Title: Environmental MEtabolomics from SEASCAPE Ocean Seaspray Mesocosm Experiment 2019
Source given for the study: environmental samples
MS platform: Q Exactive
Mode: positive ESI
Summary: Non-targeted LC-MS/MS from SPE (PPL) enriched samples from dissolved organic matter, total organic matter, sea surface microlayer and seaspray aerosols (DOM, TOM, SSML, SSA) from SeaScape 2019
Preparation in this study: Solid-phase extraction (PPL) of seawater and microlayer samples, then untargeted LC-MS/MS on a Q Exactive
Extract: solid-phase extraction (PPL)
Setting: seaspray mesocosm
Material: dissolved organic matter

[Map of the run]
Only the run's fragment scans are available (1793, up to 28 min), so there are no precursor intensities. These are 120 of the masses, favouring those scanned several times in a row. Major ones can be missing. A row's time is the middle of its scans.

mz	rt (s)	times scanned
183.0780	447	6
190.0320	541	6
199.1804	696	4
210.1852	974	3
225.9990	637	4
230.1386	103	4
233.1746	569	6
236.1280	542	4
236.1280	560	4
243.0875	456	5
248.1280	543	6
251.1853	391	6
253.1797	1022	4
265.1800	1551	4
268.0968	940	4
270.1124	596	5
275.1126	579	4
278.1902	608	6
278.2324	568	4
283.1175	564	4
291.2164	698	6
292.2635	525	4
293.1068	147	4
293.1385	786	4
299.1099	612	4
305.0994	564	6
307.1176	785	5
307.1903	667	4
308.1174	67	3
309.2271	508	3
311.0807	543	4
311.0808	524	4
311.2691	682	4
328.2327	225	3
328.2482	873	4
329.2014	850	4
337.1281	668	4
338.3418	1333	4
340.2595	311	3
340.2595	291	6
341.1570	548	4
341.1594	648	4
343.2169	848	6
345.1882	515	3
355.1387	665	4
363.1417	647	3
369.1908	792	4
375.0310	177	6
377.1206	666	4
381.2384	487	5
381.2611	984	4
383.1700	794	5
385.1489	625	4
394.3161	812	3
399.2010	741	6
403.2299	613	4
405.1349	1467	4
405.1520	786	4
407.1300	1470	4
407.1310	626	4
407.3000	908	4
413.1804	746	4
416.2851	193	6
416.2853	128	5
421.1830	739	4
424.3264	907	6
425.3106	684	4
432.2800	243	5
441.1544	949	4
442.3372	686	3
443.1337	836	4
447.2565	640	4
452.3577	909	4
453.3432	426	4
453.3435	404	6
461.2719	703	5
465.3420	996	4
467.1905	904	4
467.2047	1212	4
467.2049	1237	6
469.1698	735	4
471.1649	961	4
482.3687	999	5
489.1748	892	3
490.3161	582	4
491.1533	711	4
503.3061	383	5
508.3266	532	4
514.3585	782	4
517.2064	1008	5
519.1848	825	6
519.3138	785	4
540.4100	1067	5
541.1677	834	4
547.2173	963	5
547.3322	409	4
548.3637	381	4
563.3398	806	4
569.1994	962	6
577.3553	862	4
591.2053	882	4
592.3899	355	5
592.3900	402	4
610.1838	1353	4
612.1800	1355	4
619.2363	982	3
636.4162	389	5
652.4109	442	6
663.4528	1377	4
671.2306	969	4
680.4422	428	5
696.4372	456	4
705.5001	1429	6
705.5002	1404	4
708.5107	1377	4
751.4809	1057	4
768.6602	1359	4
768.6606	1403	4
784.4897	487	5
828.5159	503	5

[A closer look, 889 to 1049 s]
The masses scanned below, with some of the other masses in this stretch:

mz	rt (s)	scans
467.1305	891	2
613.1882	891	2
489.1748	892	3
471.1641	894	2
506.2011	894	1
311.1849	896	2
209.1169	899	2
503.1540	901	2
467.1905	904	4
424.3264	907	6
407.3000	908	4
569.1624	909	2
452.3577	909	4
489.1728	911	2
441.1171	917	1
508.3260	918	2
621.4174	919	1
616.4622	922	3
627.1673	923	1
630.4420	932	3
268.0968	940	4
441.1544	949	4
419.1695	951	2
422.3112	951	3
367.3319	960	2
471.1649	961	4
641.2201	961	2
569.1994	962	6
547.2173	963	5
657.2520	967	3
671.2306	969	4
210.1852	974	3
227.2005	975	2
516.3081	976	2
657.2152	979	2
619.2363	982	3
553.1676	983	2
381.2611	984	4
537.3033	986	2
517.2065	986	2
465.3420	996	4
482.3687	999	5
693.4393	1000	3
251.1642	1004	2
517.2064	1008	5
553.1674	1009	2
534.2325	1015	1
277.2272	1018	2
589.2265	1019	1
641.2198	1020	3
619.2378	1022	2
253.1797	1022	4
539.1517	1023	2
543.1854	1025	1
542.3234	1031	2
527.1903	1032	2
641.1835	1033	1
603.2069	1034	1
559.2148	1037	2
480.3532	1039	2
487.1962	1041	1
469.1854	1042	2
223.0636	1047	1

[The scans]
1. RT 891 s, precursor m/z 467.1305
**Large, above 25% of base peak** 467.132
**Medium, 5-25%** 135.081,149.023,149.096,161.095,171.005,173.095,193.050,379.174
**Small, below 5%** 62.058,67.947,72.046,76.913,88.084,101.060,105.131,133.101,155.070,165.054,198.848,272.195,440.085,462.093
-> Tentative composition C23H24NaO9+. This scan alone may not settle the call.
Assigned peaks: 467.132: C23H24NaO9+ precursor | 173.095: C12H13O+ | 165.054: C9H9O3+ | 161.095: C11H13O+ | 155.070: C8H11O3+ | 149.096: C10H13O+ | 149.023: C8H5O3+ | 135.081: C9H11O+ | 133.101: C10H13+ | 101.060: C5H9O2+

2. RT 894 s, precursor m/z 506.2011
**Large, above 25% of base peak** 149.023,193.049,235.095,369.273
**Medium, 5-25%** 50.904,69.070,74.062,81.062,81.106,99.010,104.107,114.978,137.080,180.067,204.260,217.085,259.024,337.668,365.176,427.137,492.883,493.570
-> Tentative composition C25H32NO10+. This ion alone may not settle the call.
Assigned peaks: 427.137: C23H23O8+ | 259.024: C13H7O6+ | 235.095: C13H15O4+ | 217.085: C13H13O3+ | 193.049: C10H9O4+ | 149.023: C8H5O3+ | 137.080: C5H13O4+ | 69.070: C5H9+

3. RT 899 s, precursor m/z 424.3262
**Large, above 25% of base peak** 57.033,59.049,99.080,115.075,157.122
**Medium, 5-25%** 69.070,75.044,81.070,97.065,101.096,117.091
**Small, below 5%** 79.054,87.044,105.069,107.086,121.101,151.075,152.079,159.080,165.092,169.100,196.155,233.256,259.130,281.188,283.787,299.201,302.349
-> Tentatively C=CCOCC(C)OCC(C)OCC(C)OCC(C)OCC(C)OCC(C)O (C21H42O7, [M+NH4]+).
Assigned peaks: 169.100: C13H13+ | 157.122: C9H17O2+ | 151.075: C9H11O2+ | 121.101: C9H13+ | 117.091: C6H13O2+ | 115.075: C6H11O2+ | 107.086: C8H11+ | 105.069: C8H9+ | 101.096: C6H13O+ | 99.080: C6H11O+ | 97.065: C6H9O+ | 87.044: C4H7O2+ | 81.070: C6H9+ | 75.044: C3H7O2+ | 69.070: C5H9+ | 59.049: C3H7O+ | 57.033: C3H5O+
Possible structures for C21H42O7 [M+NH4]+ (probability): 0.61 C=CCOCC(C)OCC(C)OCC(C)OCC(C)OCC(C)OCC(C)O | 0.03 C=CCOC(C)COC(C)COC(C)COC(C)COC(C)COC(C)CO (in silico) | 0.36 something else

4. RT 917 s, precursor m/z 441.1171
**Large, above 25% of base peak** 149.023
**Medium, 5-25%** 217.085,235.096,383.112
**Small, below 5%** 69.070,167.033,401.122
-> Tentative composition C23H21O9+.
Assigned peaks: 383.112: C21H19O7+ | 235.096: C13H15O4+ | 217.085: C13H13O3+ | 149.023: C8H5O3+ | 69.070: C5H9+

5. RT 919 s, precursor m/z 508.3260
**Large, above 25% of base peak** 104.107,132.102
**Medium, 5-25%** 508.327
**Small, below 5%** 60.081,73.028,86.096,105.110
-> Likely CCC=CCC=CCC=CCC=CCC=CCC(=O)OCC(O)COC(OCC[N+](C)(C)C)C(=O)[O-] or a close isomer (C28H45NO7, [M+H]+).
Assigned peaks: 508.327: C28H46NO7+ precursor | 132.102: C6H14NO2+ | 104.107: C5H14NO+

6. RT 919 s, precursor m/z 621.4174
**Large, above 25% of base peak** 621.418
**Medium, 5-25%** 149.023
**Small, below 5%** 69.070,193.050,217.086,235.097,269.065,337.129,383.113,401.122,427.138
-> [M+Na]+ of C30H62O11; a weak lead is PPG (10), CC(O)COC(C)COC(C)COC(C)COC(C)COC(C)COC(C)COC(C)COC(C)COC(C)CO or something close to it. This ion alone may not settle the call.
Assigned peaks: 621.418: C30H62NaO11+ precursor | 235.097: C13H15O4+ | 217.086: C13H13O3+ | 193.050: C10H9O4+ | 149.023: C8H5O3+ | 69.070: C5H9+

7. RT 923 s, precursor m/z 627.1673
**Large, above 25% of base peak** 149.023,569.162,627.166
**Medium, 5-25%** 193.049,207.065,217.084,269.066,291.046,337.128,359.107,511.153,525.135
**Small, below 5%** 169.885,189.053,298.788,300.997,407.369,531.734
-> Ion C29H32NaO14+, likely [M+Na]+ of C29H32O14; structure open.
Assigned peaks: 627.166: C29H32NaO14+ precursor | 569.162: C27H30NaO12+ | 525.135: C25H26NaO11+ | 359.107: C26H15O2+ | 337.128: C17H21O7+ | 291.046: C12H12NaO7+ | 269.066: C12H13O7+ | 207.065: C11H11O4+ | 193.049: C10H9O4+ | 189.053: C9H10NaO3+ | 149.023: C8H5O3+

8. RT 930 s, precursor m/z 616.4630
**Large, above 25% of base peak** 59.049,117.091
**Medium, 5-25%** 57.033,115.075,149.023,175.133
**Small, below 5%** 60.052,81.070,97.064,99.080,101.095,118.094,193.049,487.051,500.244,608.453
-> Elutes with scan 6, and together they fit one molecule, C30H62O11, as [M+Na]+ there and [M+NH4]+ here. [M+NH4]+ of C30H62O11, probably PPG (10), CC(O)COC(C)COC(C)COC(C)COC(C)COC(C)COC(C)COC(C)COC(C)COC(C)CO.
Assigned peaks: 175.133: C9H19O3+ | 149.023: C8H5O3+ | 117.091: C6H13O2+ | 115.075: C6H11O2+ | 99.080: C6H11O+ | 59.049: C3H7O+ | 57.033: C3H5O+
Possible structures for C30H62O11 [M+NH4]+ (probability): 0.80 PPG (10), CC(O)COC(C)COC(C)COC(C)COC(C)COC(C)COC(C)COC(C)COC(C)COC(C)CO | 0.06 CC(O)COC(C)COC(C)COC(C)COC(C)COCC(C)OCC(C)OCC(C)OCC(C)OCC(C)O | 0.14 something else

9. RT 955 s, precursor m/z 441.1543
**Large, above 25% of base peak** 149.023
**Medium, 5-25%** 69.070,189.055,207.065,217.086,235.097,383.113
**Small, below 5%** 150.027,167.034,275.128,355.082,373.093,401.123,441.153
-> [M+H]+ of C24H24O8; a weak lead is pharacine, O=C1OCCCCOC(=O)c2ccc(cc2)C(=O)OCCCCOC(=O)c2ccc1cc2 or something close to it.
Assigned peaks: 441.153: C24H25O8+ precursor | 401.123: C21H21O8+ | 383.113: C21H19O7+ | 235.097: C13H15O4+ | 217.086: C13H13O3+ | 207.065: C11H11O4+ | 189.055: C11H9O3+ | 149.023: C8H5O3+ | 69.070: C5H9+

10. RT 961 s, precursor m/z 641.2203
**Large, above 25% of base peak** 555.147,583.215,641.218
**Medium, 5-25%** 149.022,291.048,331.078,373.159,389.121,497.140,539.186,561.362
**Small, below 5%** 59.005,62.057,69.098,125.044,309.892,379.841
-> Ion C31H38NaO13+, likely [M+Na]+ of C31H38O13; structure open.
Assigned peaks: 641.218: C31H38NaO13+ precursor | 497.140: C24H26NaO10+ | 389.121: C18H22NaO8+ | 373.159: C28H21O+ | 331.078: C15H16NaO7+ | 291.048: C12H12NaO7+ | 125.044: C3H9O5+

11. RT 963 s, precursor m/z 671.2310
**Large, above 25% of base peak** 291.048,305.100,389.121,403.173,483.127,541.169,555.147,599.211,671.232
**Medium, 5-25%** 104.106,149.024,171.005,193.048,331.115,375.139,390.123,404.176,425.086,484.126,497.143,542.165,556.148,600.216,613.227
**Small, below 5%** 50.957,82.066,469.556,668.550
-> Ion C32H40NaO14+, likely [M+Na]+ of C32H40O14; structure open.
Assigned peaks: 671.232: C32H40NaO14+ precursor | 555.147: C26H28NaO12+ | 425.086: C22H17O9+ | 331.115: C16H20NaO6+ | 305.100: C14H18NaO6+ | 291.048: C12H12NaO7+ | 193.048: C10H9O4+ | 149.024: C8H5O3+

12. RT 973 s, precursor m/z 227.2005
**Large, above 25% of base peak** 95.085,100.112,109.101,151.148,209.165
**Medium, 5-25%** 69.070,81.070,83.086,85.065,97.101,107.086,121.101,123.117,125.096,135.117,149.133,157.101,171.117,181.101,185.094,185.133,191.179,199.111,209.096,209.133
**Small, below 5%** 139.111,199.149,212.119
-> Ion C14H27O2+, likely [M+H]+ of C14H26O2; structure open.
Assigned peaks: 191.179: C14H23+ | 151.148: C11H19+ | 149.133: C11H17+ | 139.111: C9H15O+ | 125.096: C8H13O+ | 123.117: C9H15+ | 121.101: C9H13+ | 109.101: C8H13+ | 107.086: C8H11+ | 97.101: C7H13+ | 95.085: C7H11+ | 85.065: C5H9O+ | 83.086: C6H11+ | 81.070: C6H9+ | 69.070: C5H9+

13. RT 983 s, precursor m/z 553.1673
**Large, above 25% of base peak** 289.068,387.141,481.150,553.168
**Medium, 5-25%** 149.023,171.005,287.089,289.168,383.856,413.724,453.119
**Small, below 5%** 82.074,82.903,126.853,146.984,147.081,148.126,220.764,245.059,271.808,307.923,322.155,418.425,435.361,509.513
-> Ion C27H30NaO11+, likely [M+Na]+ of C27H30O11; structure open.
Assigned peaks: 553.168: C27H30NaO11+ precursor | 481.150: C26H25O9+ | 453.119: C24H21O9+ | 387.141: C19H24NaO7+ | 322.155: C21H22O3+• | 289.068: C13H14NaO6+ | 287.089: C14H16NaO5+ | 245.059: C17H9O2+ | 149.023: C8H5O3+ | 147.081: C10H11O+

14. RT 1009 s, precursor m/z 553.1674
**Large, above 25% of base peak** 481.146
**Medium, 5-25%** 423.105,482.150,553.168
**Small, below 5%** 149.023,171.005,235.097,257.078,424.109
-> Ion C27H30NaO11+, likely [M+Na]+ of C27H30O11; structure open.
Assigned peaks: 553.168: C27H30NaO11+ precursor | 481.146: C24H26NaO9+ | 423.105: C21H20NaO8+

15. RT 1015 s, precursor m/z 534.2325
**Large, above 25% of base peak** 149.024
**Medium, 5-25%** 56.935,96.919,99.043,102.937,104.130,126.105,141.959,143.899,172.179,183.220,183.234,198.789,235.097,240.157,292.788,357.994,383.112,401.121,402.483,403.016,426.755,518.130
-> Ion formula C27H36NO10+; adduct and structure open. This ion alone may not settle the call.

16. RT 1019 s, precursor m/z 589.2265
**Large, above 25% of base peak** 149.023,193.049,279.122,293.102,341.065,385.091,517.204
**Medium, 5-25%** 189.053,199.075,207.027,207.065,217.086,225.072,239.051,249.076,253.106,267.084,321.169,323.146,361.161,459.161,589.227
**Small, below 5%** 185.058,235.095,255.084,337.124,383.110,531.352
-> Ion C28H38NaO12+, likely [M+Na]+ of C28H38O12; structure open. This scan alone may not settle the call.
Assigned peaks: 589.227: C28H38NaO12+ precursor | 517.204: C25H34NaO10+ | 459.161: C22H28NaO9+ | 361.161: C18H26NaO6+ | 337.124: C15H22NaO7+ | 323.146: C15H24NaO6+ | 321.169: C18H25O5+ | 293.102: C15H17O6+ | 279.122: C15H19O5+ | 267.084: C11H16NaO6+ | 255.084: C10H16NaO6+ | 253.106: C13H17O5+ | 249.076: C13H13O5+ | 235.095: C11H16NaO4+ | 225.072: C9H14NaO5+ | 217.086: C13H13O3+ | 207.065: C11H11O4+ | 199.075: C13H11O2+ | 193.049: C10H9O4+ | 149.023: C8H5O3+

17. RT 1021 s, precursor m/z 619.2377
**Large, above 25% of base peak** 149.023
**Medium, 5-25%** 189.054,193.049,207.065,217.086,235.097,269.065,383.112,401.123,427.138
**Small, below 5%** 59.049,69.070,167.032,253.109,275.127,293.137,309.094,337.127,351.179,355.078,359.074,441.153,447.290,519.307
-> Tentative composition C31H39O13+.
Assigned peaks: 427.138: C23H23O8+ | 401.123: C21H21O8+ | 383.112: C21H19O7+ | 337.127: C17H21O7+ | 269.065: C12H13O7+ | 235.097: C13H15O4+ | 217.086: C13H13O3+ | 207.065: C11H11O4+ | 193.049: C10H9O4+ | 189.054: C11H9O3+ | 149.023: C8H5O3+ | 69.070: C5H9+

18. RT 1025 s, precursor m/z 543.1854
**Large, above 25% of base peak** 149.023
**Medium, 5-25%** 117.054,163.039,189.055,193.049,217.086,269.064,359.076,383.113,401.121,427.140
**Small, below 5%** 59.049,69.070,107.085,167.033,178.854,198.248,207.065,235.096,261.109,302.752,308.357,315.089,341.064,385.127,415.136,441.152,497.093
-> Ion C28H31O11+, likely [M+H]+ of C28H30O11; structure open.
Assigned peaks: 401.121: C21H21O8+ | 383.113: C21H19O7+ | 359.076: C18H15O8+ | 341.064: C18H13O7+ | 217.086: C13H13O3+ | 193.049: C10H9O4+ | 189.055: C11H9O3+ | 163.039: C9H7O3+ | 149.023: C8H5O3+ | 117.054: C5H9O3+ | 59.049: C3H7O+

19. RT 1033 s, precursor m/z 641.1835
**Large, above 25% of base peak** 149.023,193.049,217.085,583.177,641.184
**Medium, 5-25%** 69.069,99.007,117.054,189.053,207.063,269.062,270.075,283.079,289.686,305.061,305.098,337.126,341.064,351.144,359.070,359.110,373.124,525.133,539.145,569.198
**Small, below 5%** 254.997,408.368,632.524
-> Ion C30H34NaO14+, likely [M+Na]+ of C30H34O14; structure open.
Assigned peaks: 641.184: C30H34NaO14+ precursor | 583.177: C28H32NaO12+ | 569.198: C28H34NaO11+ | 373.124: C18H22NaO7+ | 359.110: C17H20NaO7+ | 351.144: C18H23O7+ | 341.064: C18H13O7+ | 337.126: C15H22NaO7+ | 283.079: C11H16NaO7+ | 269.062: C10H14NaO7+ | 254.997: C6H7O11+ | 217.085: C13H13O3+ | 207.063: C9H12NaO4+ | 193.049: C10H9O4+ | 189.053: C9H10NaO3+ | 149.023: C8H5O3+ | 117.054: C5H9O3+ | 99.007: C4H3O3+ | 69.069: C5H9+

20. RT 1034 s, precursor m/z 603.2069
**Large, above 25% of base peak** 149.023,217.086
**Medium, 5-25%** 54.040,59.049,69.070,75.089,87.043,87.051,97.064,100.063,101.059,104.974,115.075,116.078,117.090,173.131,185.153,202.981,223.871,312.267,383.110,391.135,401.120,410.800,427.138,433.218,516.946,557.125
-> Tentative composition C30H35O13+.
Assigned peaks: 427.138: C23H23O8+ | 217.086: C13H13O3+ | 185.153: C11H21O2+ | 149.023: C8H5O3+ | 117.090: C6H13O2+ | 115.075: C6H11O2+ | 101.059: C5H9O2+ | 97.064: C6H9O+ | 87.043: C4H7O2+ | 69.070: C5H9+ | 59.049: C3H7O+

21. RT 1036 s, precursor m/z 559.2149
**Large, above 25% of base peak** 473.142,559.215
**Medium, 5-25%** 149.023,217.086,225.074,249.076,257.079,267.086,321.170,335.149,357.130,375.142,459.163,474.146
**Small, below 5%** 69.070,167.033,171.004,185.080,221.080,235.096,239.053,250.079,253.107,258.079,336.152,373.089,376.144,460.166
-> Ion C27H36NaO11+, likely [M+Na]+ of C27H36O11; structure open.
Assigned peaks: 559.215: C27H36NaO11+ precursor | 375.142: C18H24NaO7+ | 373.089: C17H18NaO8+ | 357.130: C18H22NaO6+ | 335.149: C18H23O6+ | 321.170: C18H25O5+ | 267.086: C13H15O6+ | 257.079: C13H14NaO4+ | 253.107: C13H17O5+ | 249.076: C13H13O5+ | 239.053: C9H12NaO6+ | 225.074: C9H14NaO5+ | 217.086: C13H13O3+ | 149.023: C8H5O3+ | 69.070: C5H9+

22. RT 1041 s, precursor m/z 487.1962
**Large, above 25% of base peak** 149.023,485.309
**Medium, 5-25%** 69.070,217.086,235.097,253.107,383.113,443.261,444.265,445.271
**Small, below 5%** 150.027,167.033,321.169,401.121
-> Ion formula C26H31O9+; adduct and structure open. This scan alone may not settle the call.

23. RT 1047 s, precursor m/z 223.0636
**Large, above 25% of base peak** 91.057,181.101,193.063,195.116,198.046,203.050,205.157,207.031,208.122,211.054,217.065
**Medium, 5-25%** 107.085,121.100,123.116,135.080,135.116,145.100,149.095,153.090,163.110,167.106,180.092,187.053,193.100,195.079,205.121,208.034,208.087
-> Fragments with one fitting formula: 107.085 C8H11+.

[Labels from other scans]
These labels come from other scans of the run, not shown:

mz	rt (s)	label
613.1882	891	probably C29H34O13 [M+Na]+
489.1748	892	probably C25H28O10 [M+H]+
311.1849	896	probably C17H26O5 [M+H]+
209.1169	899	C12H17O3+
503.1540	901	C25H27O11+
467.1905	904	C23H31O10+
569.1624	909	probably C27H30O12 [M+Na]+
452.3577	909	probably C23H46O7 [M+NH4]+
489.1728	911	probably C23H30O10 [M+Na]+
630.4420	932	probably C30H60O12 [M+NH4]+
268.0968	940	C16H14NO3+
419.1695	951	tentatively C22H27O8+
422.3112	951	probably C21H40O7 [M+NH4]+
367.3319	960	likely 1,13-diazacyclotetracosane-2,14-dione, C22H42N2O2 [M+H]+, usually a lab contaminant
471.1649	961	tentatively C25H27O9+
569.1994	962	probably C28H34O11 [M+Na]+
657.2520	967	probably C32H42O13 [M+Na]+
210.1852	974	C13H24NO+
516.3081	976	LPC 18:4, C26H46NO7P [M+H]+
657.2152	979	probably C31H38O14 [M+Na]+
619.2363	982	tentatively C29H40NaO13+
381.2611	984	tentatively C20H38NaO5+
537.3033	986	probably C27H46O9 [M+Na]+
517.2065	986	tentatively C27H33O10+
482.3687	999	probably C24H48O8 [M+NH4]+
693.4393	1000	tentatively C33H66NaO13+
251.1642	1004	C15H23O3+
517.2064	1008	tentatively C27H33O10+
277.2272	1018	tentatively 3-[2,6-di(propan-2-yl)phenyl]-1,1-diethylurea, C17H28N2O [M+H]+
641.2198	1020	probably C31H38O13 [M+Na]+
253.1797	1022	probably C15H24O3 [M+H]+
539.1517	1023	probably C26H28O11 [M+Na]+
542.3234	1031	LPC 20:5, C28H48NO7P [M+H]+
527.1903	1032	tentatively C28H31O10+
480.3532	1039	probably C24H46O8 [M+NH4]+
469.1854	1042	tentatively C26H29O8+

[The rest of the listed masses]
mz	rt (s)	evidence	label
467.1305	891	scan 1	tentatively C23H24NaO9+
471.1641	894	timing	probably [M+H-H2O]+ of the molecule that gives 489.1748 (C25H28O10)
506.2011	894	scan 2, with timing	probably [M+NH4]+ of the molecule that gives 489.1748 (C25H28O10)
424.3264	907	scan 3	tentatively C=CCOCC(C)OCC(C)OCC(C)OCC(C)OCC(C)OCC(C)O, C21H42O7 [M+NH4]+, usually a lab contaminant
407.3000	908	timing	probably [M+H]+ of the molecule that gives 424.3264 (tentatively C=CCOCC(C)OCC(C)OCC(C)OCC(C)OCC(C)OCC(C)O), usually a lab contaminant
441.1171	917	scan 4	tentatively C23H21O9+
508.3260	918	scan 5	likely CCC=CCC=CCC=CCC=CCC=CCC(=O)OCC(O)COC(OCC[N+](C)(C)C)C(=O)[O-] or an isomer, C28H45NO7 [M+H]+
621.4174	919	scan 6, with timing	probably [M+Na]+ of the molecule that gives 616.4622 (likely PPG (10)), usually a lab contaminant
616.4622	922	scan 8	likely PPG (10), C30H62O11 [M+NH4]+, usually a lab contaminant
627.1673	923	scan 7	probably C29H32O14 [M+Na]+
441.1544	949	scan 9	tentatively pharacine or an isomer, C24H24O8 [M+H]+, usually a lab contaminant
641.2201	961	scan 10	probably C31H38O13 [M+Na]+
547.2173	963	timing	probably [M+H]+ of the molecule that gives 569.1994 (C28H34O11)
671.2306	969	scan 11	probably C32H40O14 [M+Na]+
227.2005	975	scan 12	probably C14H26O2 [M+H]+
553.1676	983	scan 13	probably C27H30O11 [M+Na]+
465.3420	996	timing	probably [M+H]+ of the molecule that gives 482.3687 (C24H48O8)
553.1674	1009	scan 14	probably C27H30O11 [M+Na]+
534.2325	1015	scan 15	probably C27H36NO10+
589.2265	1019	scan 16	probably C28H38O12 [M+Na]+
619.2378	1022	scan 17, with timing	probably [M+H]+ of the molecule that gives 641.2198 (C31H38O13)
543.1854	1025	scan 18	probably C28H30O11 [M+H]+
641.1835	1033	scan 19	probably C30H34O14 [M+Na]+
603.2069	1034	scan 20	tentatively C30H35O13+
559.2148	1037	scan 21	probably C27H36O11 [M+Na]+
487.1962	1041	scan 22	probably C26H31O9+
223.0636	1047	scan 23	no label

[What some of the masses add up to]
- At 892 s, 3 masses probably come from one molecule, C25H28O10: 489.1748 [M+H]+, 506.2011 [M+NH4]+ and 471.1641 [M+H-H2O]+.
- At 907 s, 2 masses probably come from one molecule, tentatively C=CCOCC(C)OCC(C)OCC(C)OCC(C)OCC(C)OCC(C)O (C21H42O7), usually a lab contaminant: 424.3264 [M+NH4]+ and 407.3000 [M+H]+.
- At 922 s, 2 masses probably come from one molecule, likely PPG (10) (C30H62O11), usually a lab contaminant: 616.4622 [M+NH4]+ and 621.4174 [M+Na]+.
- At 962 s, 2 masses probably come from one molecule, C28H34O11: 569.1994 [M+Na]+ and 547.2173 [M+H]+.
- At 999 s, 2 masses probably come from one molecule, C24H48O8: 482.3687 [M+NH4]+ and 465.3420 [M+H]+.
- At 1020 s, 2 masses probably come from one molecule, C31H38O13: 641.2198 [M+Na]+ and 619.2378 [M+H]+.